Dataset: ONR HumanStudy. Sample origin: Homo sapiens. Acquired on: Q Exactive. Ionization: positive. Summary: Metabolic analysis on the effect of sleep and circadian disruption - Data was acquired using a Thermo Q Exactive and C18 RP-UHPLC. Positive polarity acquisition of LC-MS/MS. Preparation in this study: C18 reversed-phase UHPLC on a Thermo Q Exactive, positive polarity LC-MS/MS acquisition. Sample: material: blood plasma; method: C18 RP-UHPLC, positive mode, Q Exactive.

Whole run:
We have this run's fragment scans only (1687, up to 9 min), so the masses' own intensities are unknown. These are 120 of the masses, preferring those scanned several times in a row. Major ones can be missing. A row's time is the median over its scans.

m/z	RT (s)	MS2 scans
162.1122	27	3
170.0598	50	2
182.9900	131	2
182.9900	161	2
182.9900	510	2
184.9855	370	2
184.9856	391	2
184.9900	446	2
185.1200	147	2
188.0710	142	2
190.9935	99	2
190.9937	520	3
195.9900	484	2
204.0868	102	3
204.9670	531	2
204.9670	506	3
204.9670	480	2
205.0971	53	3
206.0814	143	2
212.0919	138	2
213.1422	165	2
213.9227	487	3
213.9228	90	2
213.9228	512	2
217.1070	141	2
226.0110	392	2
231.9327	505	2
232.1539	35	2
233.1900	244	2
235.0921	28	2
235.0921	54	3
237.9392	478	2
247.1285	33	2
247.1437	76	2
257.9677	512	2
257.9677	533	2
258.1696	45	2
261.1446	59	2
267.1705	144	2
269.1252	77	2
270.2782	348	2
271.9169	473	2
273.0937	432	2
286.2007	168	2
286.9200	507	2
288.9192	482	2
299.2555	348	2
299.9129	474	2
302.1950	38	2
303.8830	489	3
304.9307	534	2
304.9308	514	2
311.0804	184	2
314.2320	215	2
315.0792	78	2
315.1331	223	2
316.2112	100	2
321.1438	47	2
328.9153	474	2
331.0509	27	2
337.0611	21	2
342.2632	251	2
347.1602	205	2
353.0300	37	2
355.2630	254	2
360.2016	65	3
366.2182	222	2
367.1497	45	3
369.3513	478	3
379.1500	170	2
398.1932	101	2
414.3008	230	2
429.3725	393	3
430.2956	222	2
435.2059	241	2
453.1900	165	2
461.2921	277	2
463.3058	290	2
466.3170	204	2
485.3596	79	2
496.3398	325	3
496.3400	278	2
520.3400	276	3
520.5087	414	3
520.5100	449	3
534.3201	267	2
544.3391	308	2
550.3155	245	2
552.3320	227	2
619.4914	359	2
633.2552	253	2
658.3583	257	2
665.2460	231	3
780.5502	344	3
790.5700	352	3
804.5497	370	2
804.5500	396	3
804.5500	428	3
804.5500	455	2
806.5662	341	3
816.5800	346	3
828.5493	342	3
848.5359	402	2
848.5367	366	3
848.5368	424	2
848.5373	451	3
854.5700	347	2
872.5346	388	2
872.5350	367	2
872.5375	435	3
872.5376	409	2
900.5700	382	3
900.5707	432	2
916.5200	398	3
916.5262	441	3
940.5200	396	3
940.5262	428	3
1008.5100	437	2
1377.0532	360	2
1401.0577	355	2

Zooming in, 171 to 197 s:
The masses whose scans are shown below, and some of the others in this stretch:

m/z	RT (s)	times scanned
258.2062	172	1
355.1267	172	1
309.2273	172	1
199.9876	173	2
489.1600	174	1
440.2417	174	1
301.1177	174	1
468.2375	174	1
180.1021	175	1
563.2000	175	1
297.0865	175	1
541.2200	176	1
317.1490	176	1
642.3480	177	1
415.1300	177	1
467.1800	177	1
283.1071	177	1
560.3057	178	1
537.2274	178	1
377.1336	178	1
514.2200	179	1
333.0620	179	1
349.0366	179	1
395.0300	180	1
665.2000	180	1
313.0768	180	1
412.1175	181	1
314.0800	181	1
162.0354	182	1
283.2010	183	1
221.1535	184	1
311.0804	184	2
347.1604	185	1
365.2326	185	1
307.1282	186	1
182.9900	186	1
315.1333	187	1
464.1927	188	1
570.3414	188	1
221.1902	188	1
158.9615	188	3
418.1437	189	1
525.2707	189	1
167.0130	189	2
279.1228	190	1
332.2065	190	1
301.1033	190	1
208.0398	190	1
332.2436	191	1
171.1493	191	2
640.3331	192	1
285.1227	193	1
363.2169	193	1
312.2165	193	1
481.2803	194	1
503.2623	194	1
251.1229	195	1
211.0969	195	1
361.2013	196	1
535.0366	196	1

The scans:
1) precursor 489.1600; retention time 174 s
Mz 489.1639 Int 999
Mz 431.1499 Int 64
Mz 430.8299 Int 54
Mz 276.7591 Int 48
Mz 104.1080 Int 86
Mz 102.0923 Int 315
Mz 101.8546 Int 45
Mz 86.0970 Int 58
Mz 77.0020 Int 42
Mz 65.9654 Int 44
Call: Low-mass fragments fit 102.0923 C5H12NO+, 86.0970 C5H12N+.

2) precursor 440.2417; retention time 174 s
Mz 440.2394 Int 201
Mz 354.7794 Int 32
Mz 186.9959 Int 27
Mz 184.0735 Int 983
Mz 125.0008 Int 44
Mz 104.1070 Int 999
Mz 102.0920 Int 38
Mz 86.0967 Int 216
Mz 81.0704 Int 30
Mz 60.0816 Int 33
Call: A weak lead: PC 11:0, C19H38NO8P, [M+H]+. (p = 0.94).
Fragment ions: 440.2394 = precursor; 184.0735 = C5H15NO4P+; 125.0008 = C2H6O4P+; 104.1070 = C5H14NO+; 86.0967 = C5H12N+

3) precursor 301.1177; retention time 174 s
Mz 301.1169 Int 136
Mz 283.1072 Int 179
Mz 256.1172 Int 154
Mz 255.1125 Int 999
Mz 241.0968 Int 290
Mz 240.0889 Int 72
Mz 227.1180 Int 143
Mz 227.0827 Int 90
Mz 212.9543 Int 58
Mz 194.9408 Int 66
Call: C16H17N2O4+; most likely C16H16N2O4 as [M+H]+. No structure assigned. (p = 0.87).
Fragment ions: 301.1169 = precursor; 283.1072 = C16H15N2O3+; 255.1125 = C15H15N2O2+; 241.0968 = C14H13N2O2+; 227.1180 = C14H15N2O+; 227.0827 = C13H11N2O2+
Structure candidates for C16H16N2O4 [M+H]+, most likely first: C=CC1=C(C)C(=CC2=NC(=O)C(CCC(=O)O)=C2C)NC1=O (15%); none of these (85%)

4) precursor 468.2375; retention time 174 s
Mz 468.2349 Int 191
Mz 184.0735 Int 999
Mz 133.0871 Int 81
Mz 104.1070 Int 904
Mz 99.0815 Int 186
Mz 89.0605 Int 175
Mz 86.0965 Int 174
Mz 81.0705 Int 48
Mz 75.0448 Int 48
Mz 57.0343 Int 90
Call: A weak lead: LPC 12:2;O2, C20H38NO9P, [M+H]+. (p = 0.72).
Fragment ions: 468.2349 = precursor; 184.0735 = C5H15NO4P+; 104.1070 = C5H14NO+; 89.0605 = C4H9O2+; 86.0965 = C5H12N+; 81.0705 = C6H9+; 75.0448 = C3H7O2+; 57.0343 = C3H5O+

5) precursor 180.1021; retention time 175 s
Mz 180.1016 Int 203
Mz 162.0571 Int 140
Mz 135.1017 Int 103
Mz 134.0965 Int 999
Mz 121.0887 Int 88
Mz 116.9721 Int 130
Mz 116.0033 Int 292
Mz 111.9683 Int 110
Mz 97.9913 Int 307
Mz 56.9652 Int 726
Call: C10H14NO2+; most likely C10H13NO2 as [M+H]+. No structure assigned. Much of the strong signal is not assigned to this ion.

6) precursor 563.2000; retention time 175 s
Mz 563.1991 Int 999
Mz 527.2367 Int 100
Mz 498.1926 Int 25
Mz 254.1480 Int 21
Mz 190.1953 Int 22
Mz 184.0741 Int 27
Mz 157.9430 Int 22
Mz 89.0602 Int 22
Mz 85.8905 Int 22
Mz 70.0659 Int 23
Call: Low-mass fragments fit 89.0602 C4H9O2+, 70.0659 C4H8N+.

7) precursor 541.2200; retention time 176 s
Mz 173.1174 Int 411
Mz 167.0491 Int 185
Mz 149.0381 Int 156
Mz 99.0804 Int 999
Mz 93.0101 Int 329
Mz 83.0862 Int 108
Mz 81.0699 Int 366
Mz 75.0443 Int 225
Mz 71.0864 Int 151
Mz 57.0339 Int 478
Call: Candidate ion formulas, none certain: C26H38O10P+ 0.19. Low-mass fragments fit 83.0862 C6H11+, 81.0699 C6H9+, 75.0443 C3H7O2+, 71.0864 C5H11+, 57.0339 C3H5O+.

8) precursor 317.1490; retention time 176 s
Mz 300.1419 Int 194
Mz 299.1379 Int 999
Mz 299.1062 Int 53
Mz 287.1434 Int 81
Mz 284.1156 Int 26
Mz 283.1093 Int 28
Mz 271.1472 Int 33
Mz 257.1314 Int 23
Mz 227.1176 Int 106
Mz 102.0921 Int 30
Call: Tentative composition C17H21N2O4+. (p = 0.53).
Fragment ions: 299.1379 = C17H19N2O3+; 227.1176 = C14H15N2O+

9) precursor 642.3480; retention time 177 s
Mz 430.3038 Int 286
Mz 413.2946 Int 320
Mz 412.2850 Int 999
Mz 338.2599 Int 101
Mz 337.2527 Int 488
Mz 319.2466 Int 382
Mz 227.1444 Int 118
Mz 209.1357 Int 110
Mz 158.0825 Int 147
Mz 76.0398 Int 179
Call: Tentatively CC(CCC(=O)NCC(=O)O)C1CCC2C3C(O)CC4CC(OC5OC(C(=O)O)C(O)C(O)C5O)CCC4(C)C3CC(O)C12C or a related isomer (C32H51NO12, [M+H]+). (p = 0.52). Class: Steroids and steroid derivatives.
Fragment ions: 413.2946 = C26H39NO3+•; 412.2850 = C26H38NO3+; 338.2599 = C24H34O+•; 337.2527 = C24H33O+; 319.2466 = C17H35O5+; 76.0398 = C2H6NO2+
Structure candidates for C32H51NO12 [M+H]+, most likely first: CC(CCC(=O)NCC(=O)O)C1CCC2C3C(O)CC4CC(OC5OC(C(=O)O)C(O)C(O)C5O)CCC4(C)C3CC(O)C12C (30%); CC(CCC(=O)NCC(=O)O)C1CCC2C3C(O)CC4CC(O)CCC4(C)C3CC(OC3OC(C(=O)O)C(O)C(O)C3O)C12C (in silico) (4%); CC(CCC(=O)NCC(=O)O)C1CCC2C3CCC4CC(OC5OC(C(=O)O)C(O)C(O)C5O)CC(O)C4(C)C3CC(O)C12C (4%); none of these (62%)

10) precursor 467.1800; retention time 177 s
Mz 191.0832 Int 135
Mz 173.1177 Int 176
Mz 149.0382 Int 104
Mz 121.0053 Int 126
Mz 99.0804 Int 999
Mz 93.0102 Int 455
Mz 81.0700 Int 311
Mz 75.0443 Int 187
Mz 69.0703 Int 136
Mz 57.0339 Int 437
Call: Low-mass fragments fit 173.1177 C9H17O3+, 81.0700 C6H9+, 75.0443 C3H7O2+, 69.0703 C5H9+, 57.0339 C3H5O+.

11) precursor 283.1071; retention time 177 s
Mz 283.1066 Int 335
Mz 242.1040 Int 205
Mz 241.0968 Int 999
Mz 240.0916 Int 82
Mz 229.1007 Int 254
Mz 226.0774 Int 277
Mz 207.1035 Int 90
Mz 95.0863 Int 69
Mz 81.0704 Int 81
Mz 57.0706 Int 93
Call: Elutes with scan 3, and together they fit one molecule, C16H16N2O4, as [M+H]+ there and [M+H-H2O]+ here. So this ion is probably C16H15N2O3+.
Fragment ions: 283.1066 = precursor; 242.1040 = C14H14N2O2+•; 241.0968 = C14H13N2O2+; 81.0704 = C6H9+; 57.0706 = C4H9+

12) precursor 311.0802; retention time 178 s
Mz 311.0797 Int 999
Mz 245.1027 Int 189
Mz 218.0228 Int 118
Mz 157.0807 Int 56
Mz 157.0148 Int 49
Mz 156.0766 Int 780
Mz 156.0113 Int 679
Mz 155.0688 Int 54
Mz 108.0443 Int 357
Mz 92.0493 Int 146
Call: C12H14N4O4S, seen as [M+H]+. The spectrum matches Sulfadimethoxine, COc1cc(NS(=O)(=O)c2ccc(N)cc2)nc(OC)n1 (MSI level 2). Alternative with the same formula: Sulfadoxine (COc1ncnc(NS(=O)(=O)c2ccc(N)cc2)c1OC).
Fragment ions: 311.0797 = precursor; 245.1027 = C12H13N4O2+; 218.0228 = C6H8N3O4S+; 156.0766 = C6H10N3O2+; 156.0113 = C6H6NO2S+; 108.0443 = C6H6NO+; 92.0493 = C6H6N+

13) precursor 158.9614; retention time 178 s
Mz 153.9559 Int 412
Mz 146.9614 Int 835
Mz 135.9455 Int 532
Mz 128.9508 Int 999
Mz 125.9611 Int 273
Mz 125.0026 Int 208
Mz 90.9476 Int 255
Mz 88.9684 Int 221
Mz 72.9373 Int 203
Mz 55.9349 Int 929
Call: Reads as salt cluster ion. (p = 0.80)

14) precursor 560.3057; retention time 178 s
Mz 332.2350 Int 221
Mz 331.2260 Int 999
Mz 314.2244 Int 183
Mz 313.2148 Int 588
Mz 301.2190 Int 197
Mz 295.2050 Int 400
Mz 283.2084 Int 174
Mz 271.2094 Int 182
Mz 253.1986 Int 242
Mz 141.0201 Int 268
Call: The ion is C27H46NO11+. A better scan would help confirm this. (p = 0.90).
Fragment ions: 332.2350 = C21H32O3+•; 331.2260 = C21H31O3+; 314.2244 = C21H30O2+•; 295.2050 = C21H27O+

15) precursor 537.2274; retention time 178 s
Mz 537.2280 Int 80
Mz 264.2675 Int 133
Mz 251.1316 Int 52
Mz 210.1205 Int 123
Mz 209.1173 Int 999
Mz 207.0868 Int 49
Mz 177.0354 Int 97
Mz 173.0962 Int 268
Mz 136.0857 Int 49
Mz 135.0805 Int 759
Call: C26H37N2O8S+; most likely C26H36N2O8S as [M+H]+. No structure assigned. (p = 0.81).
Fragment ions: 537.2280 = precursor; 251.1316 = C11H23O4S+; 209.1173 = C12H17O3+; 207.0868 = C8H15O6+; 173.0962 = C12H13O+; 135.0805 = C9H11O+
Structure candidates for C26H36N2O8S [M+H]+, most likely first: CC(C)(c1ccc(OCC(O)CO)cc1)c1ccc(OCC(O)CSCC(N)C(=O)NCC(=O)O)cc1 (in silico) (16%); none of these (84%)

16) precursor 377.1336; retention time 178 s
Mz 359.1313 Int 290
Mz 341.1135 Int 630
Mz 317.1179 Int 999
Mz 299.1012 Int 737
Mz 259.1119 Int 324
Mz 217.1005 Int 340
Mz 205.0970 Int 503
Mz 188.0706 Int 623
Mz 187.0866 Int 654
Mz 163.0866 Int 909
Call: Reads as calcium adduct ion (CaC18H27NO3S+). (p = 0.67)

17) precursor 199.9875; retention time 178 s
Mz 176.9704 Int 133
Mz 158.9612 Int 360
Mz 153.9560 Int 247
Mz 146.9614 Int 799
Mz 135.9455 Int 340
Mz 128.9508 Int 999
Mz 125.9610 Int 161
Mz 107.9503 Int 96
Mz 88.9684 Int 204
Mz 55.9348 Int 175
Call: Reads as inorganic or metal-containing ion. (p = 0.80)

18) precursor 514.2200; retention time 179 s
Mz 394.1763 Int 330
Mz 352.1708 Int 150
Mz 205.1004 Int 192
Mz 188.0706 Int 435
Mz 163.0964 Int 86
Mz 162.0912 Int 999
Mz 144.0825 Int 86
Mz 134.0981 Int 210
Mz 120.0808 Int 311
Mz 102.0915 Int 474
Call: Tentative composition C26H32N3O8+. (p = 0.61).
Fragment ions: 394.1763 = C22H24N3O4+; 205.1004 = C16H13+; 188.0706 = C11H10NO2+; 162.0912 = C10H12NO+; 120.0808 = C8H10N+; 102.0915 = C5H12NO+

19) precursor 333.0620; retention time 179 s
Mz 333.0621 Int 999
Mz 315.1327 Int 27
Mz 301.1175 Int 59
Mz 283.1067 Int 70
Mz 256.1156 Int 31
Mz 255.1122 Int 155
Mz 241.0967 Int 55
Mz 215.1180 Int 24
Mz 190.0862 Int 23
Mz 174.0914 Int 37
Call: The ion is C12H14N4NaO4S+. Another ion of the same compound would help confirm this.

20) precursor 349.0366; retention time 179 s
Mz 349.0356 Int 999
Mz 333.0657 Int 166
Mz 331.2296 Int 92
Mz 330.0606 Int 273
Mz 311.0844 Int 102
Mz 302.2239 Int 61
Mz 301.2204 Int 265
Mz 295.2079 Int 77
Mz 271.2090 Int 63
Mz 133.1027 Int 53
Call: Appears at about the same time as scan 12, and together they fit one molecule, C12H14N4O4S, as [M+H]+ there and [M+K]+ here. The ion is then C12H14KN4O4S+.

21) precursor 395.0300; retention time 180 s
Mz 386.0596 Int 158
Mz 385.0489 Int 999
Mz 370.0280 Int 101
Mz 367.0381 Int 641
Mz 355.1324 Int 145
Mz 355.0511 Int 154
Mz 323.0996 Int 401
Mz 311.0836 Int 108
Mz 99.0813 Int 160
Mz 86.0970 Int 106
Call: Low-mass fragments fit 99.0813 C6H11O+, 86.0970 C5H12N+.

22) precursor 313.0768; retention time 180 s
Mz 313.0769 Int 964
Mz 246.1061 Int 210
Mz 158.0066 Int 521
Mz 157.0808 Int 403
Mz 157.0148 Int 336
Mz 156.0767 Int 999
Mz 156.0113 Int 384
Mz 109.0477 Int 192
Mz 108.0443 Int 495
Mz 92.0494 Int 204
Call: Low-mass fragments fit 92.0494 C6H6N+.

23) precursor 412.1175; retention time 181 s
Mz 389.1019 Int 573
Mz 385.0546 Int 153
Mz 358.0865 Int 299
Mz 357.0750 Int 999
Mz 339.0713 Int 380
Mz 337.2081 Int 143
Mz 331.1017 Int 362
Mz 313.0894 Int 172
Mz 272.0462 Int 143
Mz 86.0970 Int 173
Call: Precursor loses 3 H2O to 358.0865. Low-mass fragments fit 86.0970 C5H12N+.

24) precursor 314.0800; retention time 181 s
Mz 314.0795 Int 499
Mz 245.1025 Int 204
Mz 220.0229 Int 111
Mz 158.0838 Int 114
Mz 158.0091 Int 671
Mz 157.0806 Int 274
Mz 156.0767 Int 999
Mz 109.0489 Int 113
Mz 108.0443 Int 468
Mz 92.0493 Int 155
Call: Candidate ion formulas, none certain: C12H16N3O5S+ 0.30. Low-mass fragments fit 92.0493 C6H6N+.

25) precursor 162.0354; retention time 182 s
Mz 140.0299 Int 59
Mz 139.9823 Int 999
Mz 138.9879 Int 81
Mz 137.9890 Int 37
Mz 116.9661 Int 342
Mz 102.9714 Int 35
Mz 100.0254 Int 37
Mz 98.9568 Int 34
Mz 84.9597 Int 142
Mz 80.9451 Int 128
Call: Reads as inorganic or metal-containing ion. (p = 0.80)

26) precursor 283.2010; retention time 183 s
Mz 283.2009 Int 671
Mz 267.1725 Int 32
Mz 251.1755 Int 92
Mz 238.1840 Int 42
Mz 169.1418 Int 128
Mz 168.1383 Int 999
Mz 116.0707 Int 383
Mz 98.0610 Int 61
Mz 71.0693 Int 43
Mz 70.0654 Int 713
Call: Tentative composition C15H27N2O3+. A better scan would help confirm this. (p = 0.84).
Fragment ions: 283.2009 = precursor; 251.1755 = C14H23N2O2+; 168.1383 = C10H18NO+; 116.0707 = C5H10NO2+; 70.0654 = C4H8N+

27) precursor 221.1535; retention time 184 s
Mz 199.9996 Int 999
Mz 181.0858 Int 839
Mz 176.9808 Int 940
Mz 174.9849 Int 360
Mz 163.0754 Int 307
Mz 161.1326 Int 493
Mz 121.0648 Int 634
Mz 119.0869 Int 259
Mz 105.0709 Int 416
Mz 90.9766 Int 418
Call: Tentative composition C14H21O2+. Much of the strong signal is not assigned to this ion.

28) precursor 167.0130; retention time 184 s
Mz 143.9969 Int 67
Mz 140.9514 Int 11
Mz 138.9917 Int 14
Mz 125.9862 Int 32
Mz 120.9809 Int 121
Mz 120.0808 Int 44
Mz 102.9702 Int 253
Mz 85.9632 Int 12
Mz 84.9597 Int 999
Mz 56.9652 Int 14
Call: Reads as inorganic or metal-containing ion. (p = 0.80)

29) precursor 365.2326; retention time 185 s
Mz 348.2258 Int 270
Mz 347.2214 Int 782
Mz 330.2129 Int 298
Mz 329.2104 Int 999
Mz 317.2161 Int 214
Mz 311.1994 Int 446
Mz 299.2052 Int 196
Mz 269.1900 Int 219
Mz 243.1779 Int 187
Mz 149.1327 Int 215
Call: C21H33O5+; most likely C21H32O5 as [M+H]+. No structure assigned. A better scan would help confirm this. (p = 0.73).
Fragment ions: 347.2214 = C21H31O4+; 329.2104 = C21H29O3+; 311.1994 = C21H27O2+; 269.1900 = C19H25O+; 149.1327 = C11H17+
Structure candidates for C21H32O5 [M+H]+, most likely first: 20alpha-Dihydrocortisol, CC12CCC(=O)C=C1CCC1C2C(O)CC2(C)C1CCC2(O)C(O)CO (30%); CC12C=CC(=O)CC1CCC1C2C(O)CC2(C)C1CCC2(O)C(O)CO (4%); none of these (66%)

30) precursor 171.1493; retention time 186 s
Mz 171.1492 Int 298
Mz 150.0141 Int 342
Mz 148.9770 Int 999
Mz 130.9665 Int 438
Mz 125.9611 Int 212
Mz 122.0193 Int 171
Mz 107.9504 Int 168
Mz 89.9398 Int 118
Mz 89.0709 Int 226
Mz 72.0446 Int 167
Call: Tentative composition C9H19N2O+. A better scan would help confirm this. Much of the strong signal is not assigned to this ion.

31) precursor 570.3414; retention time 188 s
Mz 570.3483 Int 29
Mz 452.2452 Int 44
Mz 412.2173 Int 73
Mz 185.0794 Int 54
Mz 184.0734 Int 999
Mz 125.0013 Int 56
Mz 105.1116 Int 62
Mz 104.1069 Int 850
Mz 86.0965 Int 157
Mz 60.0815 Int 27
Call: A weak lead: LPC 18:1;O3, C26H52NO10P, [M+H]+. (p = 0.95).
Fragment ions: 184.0734 = C5H15NO4P+; 104.1069 = C5H14NO+; 86.0965 = C5H12N+

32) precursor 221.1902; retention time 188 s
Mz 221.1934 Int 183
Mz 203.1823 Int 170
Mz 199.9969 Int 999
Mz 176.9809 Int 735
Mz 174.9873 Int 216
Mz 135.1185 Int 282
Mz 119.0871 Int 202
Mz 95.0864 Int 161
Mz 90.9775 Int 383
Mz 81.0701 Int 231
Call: C15H25O+; most likely C15H24O as [M+H]+. No structure assigned. Much of the strong signal is not assigned to this ion.

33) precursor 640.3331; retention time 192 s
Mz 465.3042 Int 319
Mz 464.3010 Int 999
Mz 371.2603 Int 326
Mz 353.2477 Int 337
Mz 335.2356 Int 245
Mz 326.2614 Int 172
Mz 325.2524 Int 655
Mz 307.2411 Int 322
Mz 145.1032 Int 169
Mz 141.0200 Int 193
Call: C32H50NO12+; most likely C32H49NO12 as [M+H]+. No structure assigned. (p = 0.88).
Fragment ions: 464.3010 = C26H42NO6+; 353.2477 = C24H33O2+; 335.2356 = C24H31O+; 326.2614 = C23H34O+•; 325.2524 = C23H33O+; 307.2411 = C23H31+

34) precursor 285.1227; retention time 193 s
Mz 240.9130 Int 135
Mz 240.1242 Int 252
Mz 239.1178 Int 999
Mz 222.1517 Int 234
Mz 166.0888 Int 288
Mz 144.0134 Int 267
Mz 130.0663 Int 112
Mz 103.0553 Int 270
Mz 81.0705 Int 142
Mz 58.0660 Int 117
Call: Precursor loses CH2O2 to 239.1178. Low-mass fragments fit 81.0705 C6H9+, 58.0660 C3H8N+.

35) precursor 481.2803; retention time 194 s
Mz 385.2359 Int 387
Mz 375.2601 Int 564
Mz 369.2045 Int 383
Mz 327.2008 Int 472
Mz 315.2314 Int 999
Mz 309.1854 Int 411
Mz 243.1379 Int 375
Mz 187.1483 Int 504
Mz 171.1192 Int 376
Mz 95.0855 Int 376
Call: Tentative composition C26H41O8+.

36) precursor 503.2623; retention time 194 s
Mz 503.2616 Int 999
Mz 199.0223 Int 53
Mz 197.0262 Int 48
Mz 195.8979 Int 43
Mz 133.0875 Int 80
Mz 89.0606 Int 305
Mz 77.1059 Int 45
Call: Tentative composition C26H40NaO8+. Another ion of the same compound would help confirm this. (p = 0.76).
Fragment ions: 503.2616 = precursor; 199.0223 = C6H8NaO6+; 89.0606 = C4H9O2+

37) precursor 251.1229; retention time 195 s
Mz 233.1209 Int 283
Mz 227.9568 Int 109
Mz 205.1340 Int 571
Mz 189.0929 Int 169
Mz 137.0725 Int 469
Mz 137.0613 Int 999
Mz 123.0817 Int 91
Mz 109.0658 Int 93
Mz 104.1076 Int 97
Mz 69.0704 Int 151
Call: Low-mass fragments fit 104.1076 C5H14NO+, 69.0704 C5H9+.

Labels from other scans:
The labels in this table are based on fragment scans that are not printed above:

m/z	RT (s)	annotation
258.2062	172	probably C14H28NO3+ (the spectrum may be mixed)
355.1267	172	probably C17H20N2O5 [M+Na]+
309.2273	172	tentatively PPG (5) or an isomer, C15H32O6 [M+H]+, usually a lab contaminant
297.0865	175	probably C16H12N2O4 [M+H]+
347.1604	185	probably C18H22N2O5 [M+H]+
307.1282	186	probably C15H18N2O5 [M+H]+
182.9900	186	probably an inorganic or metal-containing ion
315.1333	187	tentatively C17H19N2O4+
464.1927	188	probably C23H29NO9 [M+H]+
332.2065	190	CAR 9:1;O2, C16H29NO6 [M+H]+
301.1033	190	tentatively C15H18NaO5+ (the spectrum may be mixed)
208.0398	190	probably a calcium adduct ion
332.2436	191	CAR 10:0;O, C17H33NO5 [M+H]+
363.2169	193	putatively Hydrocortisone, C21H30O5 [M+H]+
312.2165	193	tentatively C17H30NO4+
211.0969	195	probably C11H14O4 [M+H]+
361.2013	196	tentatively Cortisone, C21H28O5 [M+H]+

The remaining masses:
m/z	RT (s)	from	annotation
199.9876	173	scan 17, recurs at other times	probably an inorganic or metal-containing ion (perhaps background, or a peak's tail)
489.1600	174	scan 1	unassigned
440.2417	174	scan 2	tentatively PC 11:0, C19H38NO8P [M+H]+
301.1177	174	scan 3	probably C16H16N2O4 [M+H]+
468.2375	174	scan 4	tentatively LPC 12:2;O2, C20H38NO9P [M+H]+
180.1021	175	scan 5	probably C10H13NO2 [M+H]+ (the spectrum may be mixed)
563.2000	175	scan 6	unassigned
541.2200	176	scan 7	unassigned
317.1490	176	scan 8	tentatively C17H21N2O4+
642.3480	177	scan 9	tentatively CC(CCC(=O)NCC(=O)O)C1CCC2C3C(O)CC4CC(OC5OC(C(=O)O)C(O)C(O)C5O)CCC4(C)C3CC(O)C12C or an isomer, C32H51NO12 [M+H]+
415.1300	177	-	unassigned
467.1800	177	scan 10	unassigned
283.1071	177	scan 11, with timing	probably [M+H-H2O]+ of the molecule that gives 301.1177 (C16H16N2O4)
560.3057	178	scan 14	probably C27H46NO11+
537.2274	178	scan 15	probably C26H36N2O8S [M+H]+
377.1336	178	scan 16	probably a calcium adduct ion
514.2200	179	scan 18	tentatively C26H32N3O8+
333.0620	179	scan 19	probably C12H14N4NaO4S+
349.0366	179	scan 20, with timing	probably [M+K]+ of the molecule that gives 311.0804 (putatively Sulfadimethoxine or an isomer), often an added standard
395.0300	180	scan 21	unassigned
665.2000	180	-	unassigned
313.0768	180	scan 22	unassigned
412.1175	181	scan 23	unassigned
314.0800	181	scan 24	unassigned
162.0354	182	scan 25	probably an inorganic or metal-containing ion
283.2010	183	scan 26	tentatively C15H27N2O3+
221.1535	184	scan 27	tentatively C14H21O2+ (the spectrum may be mixed)
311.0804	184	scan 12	putatively Sulfadimethoxine or an isomer, C12H14N4O4S [M+H]+, often an added standard
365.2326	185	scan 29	probably C21H32O5 [M+H]+
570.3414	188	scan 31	tentatively LPC 18:1;O3, C26H52NO10P [M+H]+
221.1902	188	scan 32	probably C15H24O [M+H]+ (the spectrum may be mixed)
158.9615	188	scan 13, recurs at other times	probably a salt cluster ion (perhaps background, or a peak's tail)
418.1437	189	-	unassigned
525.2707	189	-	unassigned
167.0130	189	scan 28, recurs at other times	probably an inorganic or metal-containing ion (perhaps background, or a peak's tail)
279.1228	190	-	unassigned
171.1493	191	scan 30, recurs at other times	tentatively C9H19N2O+ (the spectrum may be mixed) (perhaps background, or a peak's tail)
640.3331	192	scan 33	probably C32H49NO12 [M+H]+
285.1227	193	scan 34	unassigned
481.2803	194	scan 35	tentatively C26H41O8+
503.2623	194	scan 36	tentatively C26H40NaO8+
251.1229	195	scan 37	unassigned
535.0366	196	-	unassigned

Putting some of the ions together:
- At 174 s, 2 masses probably come from one molecule, C16H16N2O4: 301.1177 [M+H]+ and 283.1071 [M+H-H2O]+.
- At 184 s, 2 masses probably come from one molecule, putatively Sulfadimethoxine or an isomer (C12H14N4O4S), often an added standard: 311.0804 [M+H]+ and 349.0366 [M+K]+.